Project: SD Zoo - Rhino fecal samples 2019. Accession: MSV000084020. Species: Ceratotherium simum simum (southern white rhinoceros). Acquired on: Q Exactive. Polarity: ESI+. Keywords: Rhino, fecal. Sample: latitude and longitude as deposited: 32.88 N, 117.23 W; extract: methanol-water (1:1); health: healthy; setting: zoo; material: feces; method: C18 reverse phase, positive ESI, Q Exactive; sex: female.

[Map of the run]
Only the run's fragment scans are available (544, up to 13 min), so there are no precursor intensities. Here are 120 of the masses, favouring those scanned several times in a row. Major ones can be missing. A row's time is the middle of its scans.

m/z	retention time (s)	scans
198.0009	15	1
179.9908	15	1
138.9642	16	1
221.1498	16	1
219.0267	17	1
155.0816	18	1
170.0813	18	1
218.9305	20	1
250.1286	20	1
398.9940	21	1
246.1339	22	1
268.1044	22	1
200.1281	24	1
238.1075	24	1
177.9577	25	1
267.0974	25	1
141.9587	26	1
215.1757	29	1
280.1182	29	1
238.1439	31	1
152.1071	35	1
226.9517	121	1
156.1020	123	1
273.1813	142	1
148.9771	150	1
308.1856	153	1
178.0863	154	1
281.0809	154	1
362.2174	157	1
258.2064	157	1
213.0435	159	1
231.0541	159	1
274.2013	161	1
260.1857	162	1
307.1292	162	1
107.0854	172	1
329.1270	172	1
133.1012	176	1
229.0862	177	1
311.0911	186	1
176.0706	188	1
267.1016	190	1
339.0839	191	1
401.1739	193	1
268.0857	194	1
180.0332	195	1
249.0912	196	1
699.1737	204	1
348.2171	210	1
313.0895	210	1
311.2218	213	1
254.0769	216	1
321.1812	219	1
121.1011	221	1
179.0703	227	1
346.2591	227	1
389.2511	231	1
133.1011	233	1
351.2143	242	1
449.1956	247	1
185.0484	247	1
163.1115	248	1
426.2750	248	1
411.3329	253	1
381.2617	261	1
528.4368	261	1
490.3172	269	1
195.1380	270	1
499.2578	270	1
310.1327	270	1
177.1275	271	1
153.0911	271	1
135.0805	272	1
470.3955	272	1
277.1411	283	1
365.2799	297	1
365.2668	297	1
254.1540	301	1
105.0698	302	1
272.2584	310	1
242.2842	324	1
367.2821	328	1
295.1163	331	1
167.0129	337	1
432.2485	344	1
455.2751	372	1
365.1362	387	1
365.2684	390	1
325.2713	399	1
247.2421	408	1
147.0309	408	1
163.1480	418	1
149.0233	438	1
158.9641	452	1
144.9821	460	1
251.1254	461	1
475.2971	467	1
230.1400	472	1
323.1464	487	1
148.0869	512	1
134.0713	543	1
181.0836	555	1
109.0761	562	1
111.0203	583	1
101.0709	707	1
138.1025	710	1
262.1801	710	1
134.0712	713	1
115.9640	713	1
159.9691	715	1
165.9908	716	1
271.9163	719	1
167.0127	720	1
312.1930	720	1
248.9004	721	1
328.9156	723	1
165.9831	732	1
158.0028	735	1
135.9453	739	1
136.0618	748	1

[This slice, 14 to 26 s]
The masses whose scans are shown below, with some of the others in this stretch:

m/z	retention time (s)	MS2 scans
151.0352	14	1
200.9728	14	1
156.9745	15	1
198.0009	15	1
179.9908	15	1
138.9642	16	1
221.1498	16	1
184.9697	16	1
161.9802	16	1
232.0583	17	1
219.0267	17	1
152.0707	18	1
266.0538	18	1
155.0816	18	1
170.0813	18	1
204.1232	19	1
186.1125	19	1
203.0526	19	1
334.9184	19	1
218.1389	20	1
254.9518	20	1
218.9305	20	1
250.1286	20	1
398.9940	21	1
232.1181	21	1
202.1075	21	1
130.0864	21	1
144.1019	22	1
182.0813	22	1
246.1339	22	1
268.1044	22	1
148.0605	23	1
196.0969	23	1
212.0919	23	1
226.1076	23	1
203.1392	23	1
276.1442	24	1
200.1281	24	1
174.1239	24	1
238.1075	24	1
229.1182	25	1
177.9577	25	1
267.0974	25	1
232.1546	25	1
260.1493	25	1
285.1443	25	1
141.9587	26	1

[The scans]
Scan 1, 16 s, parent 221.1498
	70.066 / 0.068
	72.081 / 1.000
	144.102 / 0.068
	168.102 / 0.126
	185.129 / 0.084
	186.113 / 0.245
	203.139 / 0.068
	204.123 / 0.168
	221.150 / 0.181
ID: Ion formula C9H21N2O4+; adduct and structure open. Likely class: Organooxygen compounds.
Fragment ions: 221.150: precursor; 204.123: C9H18NO4+ (NH3 lost); 203.139: C9H19N2O3+ (H2O lost); 186.113: C9H16NO3+ (H2O + NH3 lost); 185.129: C9H17N2O2+ (2 H2O lost); 168.102: C9H14NO2+ (2 H2O + NH3 lost); 144.102: C7H14NO2+ (C2H7NO2 lost); 72.081: C4H10N+; 70.066: C4H8N+

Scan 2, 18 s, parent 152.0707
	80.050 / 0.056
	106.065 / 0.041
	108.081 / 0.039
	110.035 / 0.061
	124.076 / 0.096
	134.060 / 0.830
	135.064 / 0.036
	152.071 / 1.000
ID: Ion formula C8H10NO2+; adduct and structure open.
Fragment ions: 152.071: precursor; 134.060: C8H8NO+ (H2O lost); 124.076: C7H10NO+ (CO lost); 108.081: C7H10N+ (CO2 lost); 106.065: C7H8N+ (CH2O2 lost); 80.050: C5H6N+ (C3H4O2 lost)

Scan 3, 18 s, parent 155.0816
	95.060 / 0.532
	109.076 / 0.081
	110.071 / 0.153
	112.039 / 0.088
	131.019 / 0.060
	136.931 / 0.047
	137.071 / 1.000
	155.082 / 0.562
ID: Likely formula C7H10N2O2 ([M+H]+, ion C7H11N2O2+).
Structure candidates for C7H10N2O2 [M+H]+, most likely first: 3-(1-methylimidazol-4-yl)propanoic acid, Cn1cnc(CCC(=O)O)c1: 0.10; something else: 0.90
Fragment ions: 155.082: precursor; 137.071: C7H9N2O+ (H2O lost); 112.039: C5H6NO2+ (C2H5N lost); 109.076: C6H9N2+ (CH2O2 lost); 95.060: C5H7N2+ (C2H4O2 lost)

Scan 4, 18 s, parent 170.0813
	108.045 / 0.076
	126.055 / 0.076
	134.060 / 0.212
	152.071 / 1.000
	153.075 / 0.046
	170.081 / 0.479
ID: Likely pyridoxine, Cc1ncc(CO)c(CO)c1O (C8H11NO3, [M+H]+). Likely class: Pyridines and derivatives.
Structure candidates for C8H11NO3 [M+H]+, most likely first: pyridoxine, Cc1ncc(CO)c(CO)c1O: 0.80; something else: 0.20
Fragment ions: 170.081: precursor; 152.071: C8H10NO2+ (H2O lost); 134.060: C8H8NO+ (2 H2O lost); 126.055: C6H8NO2+ (C2H4O lost); 108.045: C6H6NO+ (C2H6O2 lost)

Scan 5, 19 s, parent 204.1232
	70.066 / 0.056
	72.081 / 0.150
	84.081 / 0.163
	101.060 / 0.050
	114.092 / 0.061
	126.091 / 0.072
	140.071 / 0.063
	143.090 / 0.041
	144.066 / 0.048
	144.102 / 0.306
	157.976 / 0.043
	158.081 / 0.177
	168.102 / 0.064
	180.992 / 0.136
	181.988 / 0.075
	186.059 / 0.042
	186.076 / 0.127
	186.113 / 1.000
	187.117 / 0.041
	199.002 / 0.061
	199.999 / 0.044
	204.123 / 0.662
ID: Ion formula C9H18NO4+; adduct and structure open.
Fragment ions: 204.123: precursor; 186.113: C9H16NO3+ (H2O lost); 168.102: C9H14NO2+ (2 H2O lost); 158.081: C7H12NO3+ (C2H6O lost); 144.102: C7H14NO2+ (C2H4O2 lost); 144.066: C6H10NO3+ (C3H8O lost); 140.071: C7H10NO2+; 126.091: C7H12NO+ (C2H6O3 lost); 114.092: C6H12NO+ (C3H6O3 lost); 101.060: C5H9O2+; 84.081: C5H10N+; 72.081: C4H10N+; 70.066: C4H8N+

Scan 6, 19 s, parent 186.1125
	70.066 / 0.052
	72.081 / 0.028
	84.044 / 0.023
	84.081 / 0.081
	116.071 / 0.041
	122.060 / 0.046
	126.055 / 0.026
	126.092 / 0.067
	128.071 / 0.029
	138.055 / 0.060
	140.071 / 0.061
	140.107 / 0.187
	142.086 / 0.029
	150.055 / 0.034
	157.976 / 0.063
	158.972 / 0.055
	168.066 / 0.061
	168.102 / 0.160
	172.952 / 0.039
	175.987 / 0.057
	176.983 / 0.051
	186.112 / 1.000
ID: Ion formula C9H16NO3+; adduct and structure open.
Fragment ions: 186.112: precursor; 168.102: C9H14NO2+ (H2O lost); 142.086: C7H12NO2+ (C2H4O lost); 140.107: C8H14NO+ (CH2O2 lost); 140.071: C7H10NO2+ (C2H6O lost); 138.055: C7H8NO2+; 128.071: C6H10NO2+ (C3H6O lost); 126.092: C7H12NO+ (C2H4O2 lost); 126.055: C6H8NO2+ (C3H8O lost); 122.060: C7H8NO+; 116.071: C5H10NO2+ (C4H6O lost); 84.081: C5H10N+; 84.044: C4H6NO+; 72.081: C4H10N+; 70.066: C4H8N+

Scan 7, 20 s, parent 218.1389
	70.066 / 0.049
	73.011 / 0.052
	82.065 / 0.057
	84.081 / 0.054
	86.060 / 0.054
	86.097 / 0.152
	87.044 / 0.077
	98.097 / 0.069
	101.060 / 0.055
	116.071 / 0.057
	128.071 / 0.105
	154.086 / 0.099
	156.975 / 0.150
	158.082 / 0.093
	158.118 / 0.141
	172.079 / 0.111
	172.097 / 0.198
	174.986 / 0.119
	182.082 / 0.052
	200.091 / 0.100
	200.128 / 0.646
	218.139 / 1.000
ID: Ion formula C10H20NO4+; adduct and structure open.
Fragment ions: 218.139: precursor; 200.128: C10H18NO3+ (H2O lost); 172.097: C8H14NO3+ (C2H6O lost); 158.118: C8H16NO2+ (C2H4O2 lost); 158.082: C7H12NO3+ (C3H8O lost); 154.086: C8H12NO2+; 128.071: C6H10NO2+ (C4H10O2 lost); 116.071: C5H10NO2+; 101.060: C5H9O2+; 98.097: C6H12N+; 87.044: C4H7O2+; 86.097: C5H12N+; 86.060: C4H8NO+; 84.081: C5H10N+; 82.065: C5H8N+; 70.066: C4H8N+

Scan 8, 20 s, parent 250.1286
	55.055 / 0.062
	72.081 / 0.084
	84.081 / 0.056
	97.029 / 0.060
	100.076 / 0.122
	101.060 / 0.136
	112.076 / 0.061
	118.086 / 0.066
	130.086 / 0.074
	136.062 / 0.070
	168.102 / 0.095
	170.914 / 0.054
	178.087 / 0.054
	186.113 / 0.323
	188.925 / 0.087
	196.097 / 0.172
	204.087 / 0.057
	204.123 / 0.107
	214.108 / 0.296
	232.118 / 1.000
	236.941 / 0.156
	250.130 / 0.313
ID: Likely formula C10H19NO6 ([M+H]+, ion C10H20NO6+).
Structure candidates for C10H19NO6 [M+H]+, most likely first: CC(C)C(NCC1(O)OCC(O)C1O)C(=O)O (in silico): 0.12; CC(C)C(NCC(=O)C(O)C(O)CO)C(=O)O: 0.08; something else: 0.80
Fragment ions: 250.130: precursor; 232.118: C10H18NO5+ (H2O lost); 214.108: C10H16NO4+ (2 H2O lost); 204.123: C9H18NO4+ (CH2O2 lost); 204.087: C8H14NO5+ (C2H6O lost); 196.097: C10H14NO3+ (3 H2O lost); 186.113: C9H16NO3+ (CH2O2 + H2O lost); 178.087: C10H12NO2+; 168.102: C9H14NO2+; 130.086: C6H12NO2+; 118.086: C5H12NO2+; 112.076: C6H10NO+; 101.060: C5H9O2+; 100.076: C5H10NO+; 97.029: C5H5O2+; 84.081: C5H10N+; 72.081: C4H10N+; 55.055: C4H7+

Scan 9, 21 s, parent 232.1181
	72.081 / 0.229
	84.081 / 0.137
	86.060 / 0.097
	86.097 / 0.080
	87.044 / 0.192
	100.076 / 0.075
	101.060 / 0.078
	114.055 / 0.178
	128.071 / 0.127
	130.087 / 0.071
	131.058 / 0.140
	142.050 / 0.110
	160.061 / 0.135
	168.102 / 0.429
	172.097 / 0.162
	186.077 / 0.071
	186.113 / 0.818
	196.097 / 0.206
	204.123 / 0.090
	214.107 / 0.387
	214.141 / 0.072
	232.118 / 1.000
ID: Comes out with scan 8, and together they fit one molecule, C10H19NO6, as [M+H]+ there and [M+H-H2O]+ here. The ion is then C10H18NO5+.
Fragment ions: 232.118: precursor; 214.107: C10H16NO4+ (H2O lost); 204.123: C9H18NO4+ (CO lost); 196.097: C10H14NO3+ (2 H2O lost); 186.113: C9H16NO3+ (CH2O2 lost); 186.077: C8H12NO4+ (C2H6O lost); 172.097: C8H14NO3+ (C2H4O2 lost); 168.102: C9H14NO2+ (CH2O2 + H2O lost); 160.061: C6H10NO4+ (C4H8O lost); 142.050: C6H8NO3+ (C4H10O2 lost); 130.087: C6H12NO2+; 128.071: C6H10NO2+; 114.055: C5H8NO2+; 101.060: C5H9O2+; 100.076: C5H10NO+; 87.044: C4H7O2+; 86.097: C5H12N+; 86.060: C4H8NO+; 84.081: C5H10N+; 72.081: C4H10N+

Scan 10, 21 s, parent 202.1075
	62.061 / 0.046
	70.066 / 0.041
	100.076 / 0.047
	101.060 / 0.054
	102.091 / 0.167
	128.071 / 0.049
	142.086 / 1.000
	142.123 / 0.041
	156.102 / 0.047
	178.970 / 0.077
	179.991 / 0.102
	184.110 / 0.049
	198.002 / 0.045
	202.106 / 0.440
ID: Likely formula C9H15NO4 ([M+H]+, ion C9H16NO4+).
Fragment ions: 202.106: precursor; 156.102: C8H14NO2+ (CH2O2 lost); 142.086: C7H12NO2+ (C2H4O2 lost); 128.071: C6H10NO2+ (C3H6O2 lost); 102.091: C5H12NO+; 101.060: C5H9O2+; 100.076: C5H10NO+

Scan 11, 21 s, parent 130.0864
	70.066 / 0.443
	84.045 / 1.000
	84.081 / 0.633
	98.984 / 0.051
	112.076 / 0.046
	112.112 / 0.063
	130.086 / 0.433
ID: Ion formula C6H12NO2+; adduct and structure open. Likely class: Carboxylic acids and derivatives.
Fragment ions: 130.086: precursor; 112.076: C6H10NO+ (H2O lost); 84.081: C5H10N+ (CH2O2 lost); 84.045: C4H6NO+ (C2H6O lost); 70.066: C4H8N+ (C2H4O2 lost)

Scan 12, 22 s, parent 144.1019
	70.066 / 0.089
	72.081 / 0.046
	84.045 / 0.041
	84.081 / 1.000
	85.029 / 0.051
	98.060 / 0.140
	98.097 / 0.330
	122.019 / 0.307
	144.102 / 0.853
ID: Ion formula C7H14NO2+; adduct and structure open.
Fragment ions: 144.102: precursor; 98.097: C6H12N+ (CH2O2 lost); 98.060: C5H8NO+ (C2H6O lost); 85.029: C4H5O2+ (C3H9N lost); 84.081: C5H10N+ (C2H4O2 lost); 84.045: C4H6NO+ (C3H8O lost); 72.081: C4H10N+ (C3H4O2 lost); 70.066: C4H8N+ (C3H6O2 lost)

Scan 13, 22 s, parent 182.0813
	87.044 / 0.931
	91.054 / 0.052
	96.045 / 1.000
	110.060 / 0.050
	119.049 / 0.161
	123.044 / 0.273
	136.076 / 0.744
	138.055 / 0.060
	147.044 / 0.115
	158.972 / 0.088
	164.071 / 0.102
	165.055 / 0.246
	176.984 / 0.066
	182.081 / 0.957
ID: Ion formula C9H12NO3+; adduct and structure open.
Fragment ions: 182.081: precursor; 165.055: C9H9O3+ (NH3 lost); 164.071: C9H10NO2+ (H2O lost); 147.044: C9H7O2+ (H2O + NH3 lost); 138.055: C7H8NO2+ (C2H4O lost); 136.076: C8H10NO+ (CH2O2 lost); 123.044: C7H7O2+ (C2H5NO lost); 119.049: C8H7O+ (CH5NO2 lost); 110.060: C6H8NO+ (C3H4O2 lost); 96.045: C5H6NO+ (C4H6O2 lost); 91.054: C7H7+ (C2H5NO3 lost); 87.044: C4H7O2+ (C5H5NO lost)

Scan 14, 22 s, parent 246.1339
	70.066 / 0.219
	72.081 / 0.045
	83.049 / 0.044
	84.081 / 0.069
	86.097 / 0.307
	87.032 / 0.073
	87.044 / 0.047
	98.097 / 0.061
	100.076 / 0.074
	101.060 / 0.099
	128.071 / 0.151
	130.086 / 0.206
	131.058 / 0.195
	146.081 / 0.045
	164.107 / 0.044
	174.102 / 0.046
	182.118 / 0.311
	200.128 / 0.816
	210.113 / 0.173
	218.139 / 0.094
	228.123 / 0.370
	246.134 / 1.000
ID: Ion formula C11H20NO5+; adduct and structure open. Likely class: Carboxylic acids and derivatives.
Fragment ions: 246.134: precursor; 228.123: C11H18NO4+ (H2O lost); 218.139: C10H20NO4+ (CO lost); 210.113: C11H16NO3+ (2 H2O lost); 200.128: C10H18NO3+ (CH2O2 lost); 182.118: C10H16NO2+ (CH2O2 + H2O lost); 164.107: C10H14NO+; 146.081: C6H12NO3+; 130.086: C6H12NO2+; 128.071: C6H10NO2+; 101.060: C5H9O2+; 100.076: C5H10NO+; 98.097: C6H12N+; 87.044: C4H7O2+; 86.097: C5H12N+; 84.081: C5H10N+; 83.049: C5H7O+; 72.081: C4H10N+; 70.066: C4H8N+

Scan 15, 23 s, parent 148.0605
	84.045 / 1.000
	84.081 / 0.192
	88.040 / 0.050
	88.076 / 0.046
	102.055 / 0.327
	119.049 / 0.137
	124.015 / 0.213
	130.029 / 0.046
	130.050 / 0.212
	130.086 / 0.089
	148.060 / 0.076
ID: Level 3: C5H9NO4 | [M+H]+ | glutamic acid or isomer | NC(CCC(=O)O)C(=O)O. Belongs to Organic acids and derivatives / Carboxylic acids and derivatives.
Fragment ions: 148.060: precursor; 130.050: C5H8NO3+ (H2O lost); 102.055: C4H8NO2+ (CH2O2 lost); 88.040: C3H6NO2+ (C2H4O2 lost); 84.045: C4H6NO+ (CH2O2 + H2O lost)

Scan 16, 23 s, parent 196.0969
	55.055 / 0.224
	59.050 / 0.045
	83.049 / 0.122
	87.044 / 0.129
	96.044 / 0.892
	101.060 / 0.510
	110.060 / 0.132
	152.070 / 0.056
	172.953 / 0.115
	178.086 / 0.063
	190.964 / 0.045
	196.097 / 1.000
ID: Ion formula C10H14NO3+; adduct and structure open.
Fragment ions: 196.097: precursor; 178.086: C10H12NO2+ (H2O lost); 152.070: C8H10NO2+ (C2H4O lost); 110.060: C6H8NO+ (C4H6O2 lost); 101.060: C5H9O2+ (C5H5NO lost); 96.044: C5H6NO+; 87.044: C4H7O2+; 83.049: C5H7O+; 59.050: C3H7O+; 55.055: C4H7+

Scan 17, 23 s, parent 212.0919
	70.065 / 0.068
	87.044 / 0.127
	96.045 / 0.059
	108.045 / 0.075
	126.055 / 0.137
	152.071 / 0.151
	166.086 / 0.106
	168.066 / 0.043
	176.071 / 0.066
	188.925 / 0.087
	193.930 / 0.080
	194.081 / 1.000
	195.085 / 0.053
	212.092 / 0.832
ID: Ion formula C10H14NO4+; adduct and structure open.
Fragment ions: 212.092: precursor; 194.081: C10H12NO3+ (H2O lost); 176.071: C10H10NO2+ (2 H2O lost); 168.066: C8H10NO3+ (C2H4O lost); 166.086: C9H12NO2+ (CH2O2 lost); 152.071: C8H10NO2+ (C2H4O2 lost); 126.055: C6H8NO2+ (C4H6O2 lost); 108.045: C6H6NO+; 96.045: C5H6NO+; 87.044: C4H7O2+; 70.065: C4H8N+

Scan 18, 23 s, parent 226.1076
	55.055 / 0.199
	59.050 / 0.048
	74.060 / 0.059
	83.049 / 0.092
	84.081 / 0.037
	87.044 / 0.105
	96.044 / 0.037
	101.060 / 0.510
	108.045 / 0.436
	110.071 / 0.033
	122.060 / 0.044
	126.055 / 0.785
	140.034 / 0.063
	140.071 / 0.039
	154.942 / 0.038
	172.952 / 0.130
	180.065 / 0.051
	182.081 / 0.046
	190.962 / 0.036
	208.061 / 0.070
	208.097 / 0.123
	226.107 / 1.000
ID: Ion formula C11H16NO4+; adduct and structure open.
Fragment ions: 226.107: precursor; 208.097: C11H14NO3+ (H2O lost); 182.081: C9H12NO3+ (C2H4O lost); 180.065: C9H10NO3+ (C2H6O lost); 140.071: C7H10NO2+ (C4H6O2 lost); 140.034: C6H6NO3+ (C5H10O lost); 126.055: C6H8NO2+; 122.060: C7H8NO+; 108.045: C6H6NO+; 101.060: C5H9O2+; 96.044: C5H6NO+; 87.044: C4H7O2+; 84.081: C5H10N+; 83.049: C5H7O+; 74.060: C3H8NO+; 59.050: C3H7O+; 55.055: C4H7+

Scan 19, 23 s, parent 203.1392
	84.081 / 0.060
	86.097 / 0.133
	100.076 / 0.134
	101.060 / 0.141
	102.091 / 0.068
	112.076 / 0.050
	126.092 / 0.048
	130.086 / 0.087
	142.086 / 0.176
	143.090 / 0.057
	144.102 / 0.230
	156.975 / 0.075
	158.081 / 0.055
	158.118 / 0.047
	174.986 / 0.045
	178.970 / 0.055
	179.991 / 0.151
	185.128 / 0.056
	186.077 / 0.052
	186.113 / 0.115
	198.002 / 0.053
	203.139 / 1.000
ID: Ion formula C9H19N2O3+; adduct and structure open.
Fragment ions: 203.139: precursor; 186.113: C9H16NO3+ (NH3 lost); 185.128: C9H17N2O2+ (H2O lost); 158.118: C8H16NO2+ (CH3NO lost); 158.081: C7H12NO3+ (C2H7N lost); 144.102: C7H14NO2+ (C2H5NO lost); 142.086: C7H12NO2+ (C2H7NO lost); 130.086: C6H12NO2+ (C3H7NO lost); 126.092: C7H12NO+ (C2H7NO2 lost); 112.076: C6H10NO+ (C3H9NO2 lost); 102.091: C5H12NO+; 101.060: C5H9O2+; 100.076: C5H10NO+; 86.097: C5H12N+; 84.081: C5H10N+

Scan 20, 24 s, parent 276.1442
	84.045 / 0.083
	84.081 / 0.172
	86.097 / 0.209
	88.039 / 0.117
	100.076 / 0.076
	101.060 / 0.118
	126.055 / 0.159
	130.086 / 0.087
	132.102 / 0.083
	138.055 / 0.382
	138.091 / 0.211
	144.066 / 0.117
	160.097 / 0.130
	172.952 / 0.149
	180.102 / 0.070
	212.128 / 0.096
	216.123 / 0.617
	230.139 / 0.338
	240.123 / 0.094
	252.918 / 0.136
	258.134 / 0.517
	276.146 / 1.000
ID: Ion formula C12H22NO6+; adduct and structure open. Likely class: Carboxylic acids and derivatives.
Structure candidates for C12H23NO7 [M+H-H2O]+, most likely first: CC(C)CC(NC(C=O)C(O)C(O)C(O)CO)C(=O)O: 0.25; CC(C)CC(NCC(=O)C(O)C(O)C(O)CO)C(=O)O: 0.06; something else: 0.69
Fragment ions: 276.146: precursor; 258.134: C12H20NO5+ (H2O lost); 240.123: C12H18NO4+ (2 H2O lost); 230.139: C11H20NO4+ (CH2O2 lost); 216.123: C10H18NO4+ (C2H4O2 lost); 212.128: C11H18NO3+ (CH2O2 + H2O lost); 180.102: C10H14NO2+; 160.097: C7H14NO3+; 144.066: C6H10NO3+; 138.091: C8H12NO+; 138.055: C7H8NO2+; 132.102: C6H14NO2+; 130.086: C6H12NO2+; 126.055: C6H8NO2+; 101.060: C5H9O2+; 100.076: C5H10NO+; 88.039: C3H6NO2+; 86.097: C5H12N+; 84.081: C5H10N+; 84.045: C4H6NO+

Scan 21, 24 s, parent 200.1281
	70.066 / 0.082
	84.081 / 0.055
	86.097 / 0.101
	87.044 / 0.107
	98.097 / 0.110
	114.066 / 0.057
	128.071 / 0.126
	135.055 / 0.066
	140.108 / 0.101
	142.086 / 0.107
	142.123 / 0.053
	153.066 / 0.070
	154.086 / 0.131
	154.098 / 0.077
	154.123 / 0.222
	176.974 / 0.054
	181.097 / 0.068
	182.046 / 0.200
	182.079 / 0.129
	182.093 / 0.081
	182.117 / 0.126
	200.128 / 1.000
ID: Ion formula C10H18NO3+; adduct and structure open.
Fragment ions: 200.128: precursor; 182.117: C10H16NO2+ (H2O lost); 182.093: C10H14O3+•; 154.123: C9H16NO+ (CH2O2 lost); 154.086: C8H12NO2+ (C2H6O lost); 142.123: C8H16NO+ (C2H2O2 lost); 142.086: C7H12NO2+ (C3H6O lost); 140.108: C8H14NO+ (C2H4O2 lost); 128.071: C6H10NO2+ (C4H8O lost); 98.097: C6H12N+; 87.044: C4H7O2+; 86.097: C5H12N+; 84.081: C5H10N+; 70.066: C4H8N+

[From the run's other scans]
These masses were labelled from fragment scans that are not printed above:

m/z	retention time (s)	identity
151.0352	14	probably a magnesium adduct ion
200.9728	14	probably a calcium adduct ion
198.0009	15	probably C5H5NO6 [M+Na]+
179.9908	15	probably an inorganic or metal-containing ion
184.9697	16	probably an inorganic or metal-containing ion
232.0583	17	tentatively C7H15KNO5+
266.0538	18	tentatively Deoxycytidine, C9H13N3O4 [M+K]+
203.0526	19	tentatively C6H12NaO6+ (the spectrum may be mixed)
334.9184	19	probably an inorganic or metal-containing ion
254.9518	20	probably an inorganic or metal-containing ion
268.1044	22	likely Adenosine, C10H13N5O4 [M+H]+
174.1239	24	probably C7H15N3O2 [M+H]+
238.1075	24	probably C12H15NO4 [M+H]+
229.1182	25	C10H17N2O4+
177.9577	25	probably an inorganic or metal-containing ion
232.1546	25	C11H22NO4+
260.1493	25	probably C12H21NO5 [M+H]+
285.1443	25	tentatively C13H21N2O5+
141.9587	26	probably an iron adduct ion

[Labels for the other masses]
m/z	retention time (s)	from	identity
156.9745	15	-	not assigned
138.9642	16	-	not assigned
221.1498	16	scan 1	C9H21N2O4+
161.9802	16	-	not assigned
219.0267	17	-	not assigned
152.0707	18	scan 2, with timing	probably [M+H-H2O]+ of the molecule that gives 170.0813 (likely pyridoxine)
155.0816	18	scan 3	probably C7H10N2O2 [M+H]+
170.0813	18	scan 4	likely pyridoxine, C8H11NO3 [M+H]+
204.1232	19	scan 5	C9H18NO4+
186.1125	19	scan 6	C9H16NO3+
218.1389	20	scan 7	C10H20NO4+
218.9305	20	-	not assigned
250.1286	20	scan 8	probably C10H19NO6 [M+H]+
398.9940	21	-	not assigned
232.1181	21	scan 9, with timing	probably [M+H-H2O]+ of the molecule that gives 250.1286 (C10H19NO6)
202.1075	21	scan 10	probably C9H15NO4 [M+H]+
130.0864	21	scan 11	C6H12NO2+
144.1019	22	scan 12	C7H14NO2+
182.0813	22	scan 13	C9H12NO3+
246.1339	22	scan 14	C11H20NO5+
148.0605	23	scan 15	tentatively glutamic acid or an isomer, C5H9NO4 [M+H]+
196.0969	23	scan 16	C10H14NO3+
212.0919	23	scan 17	C10H14NO4+
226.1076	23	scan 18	C11H16NO4+
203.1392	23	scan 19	C9H19N2O3+
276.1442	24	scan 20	C12H22NO6+
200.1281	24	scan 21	C10H18NO3+
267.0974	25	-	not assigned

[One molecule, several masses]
- At 18 s, 2 masses probably come from one molecule, likely pyridoxine (C8H11NO3): 170.0813 [M+H]+ and 152.0707 [M+H-H2O]+.
- At 20 s, 2 masses probably come from one molecule, C10H19NO6: 250.1286 [M+H]+ and 232.1181 [M+H-H2O]+.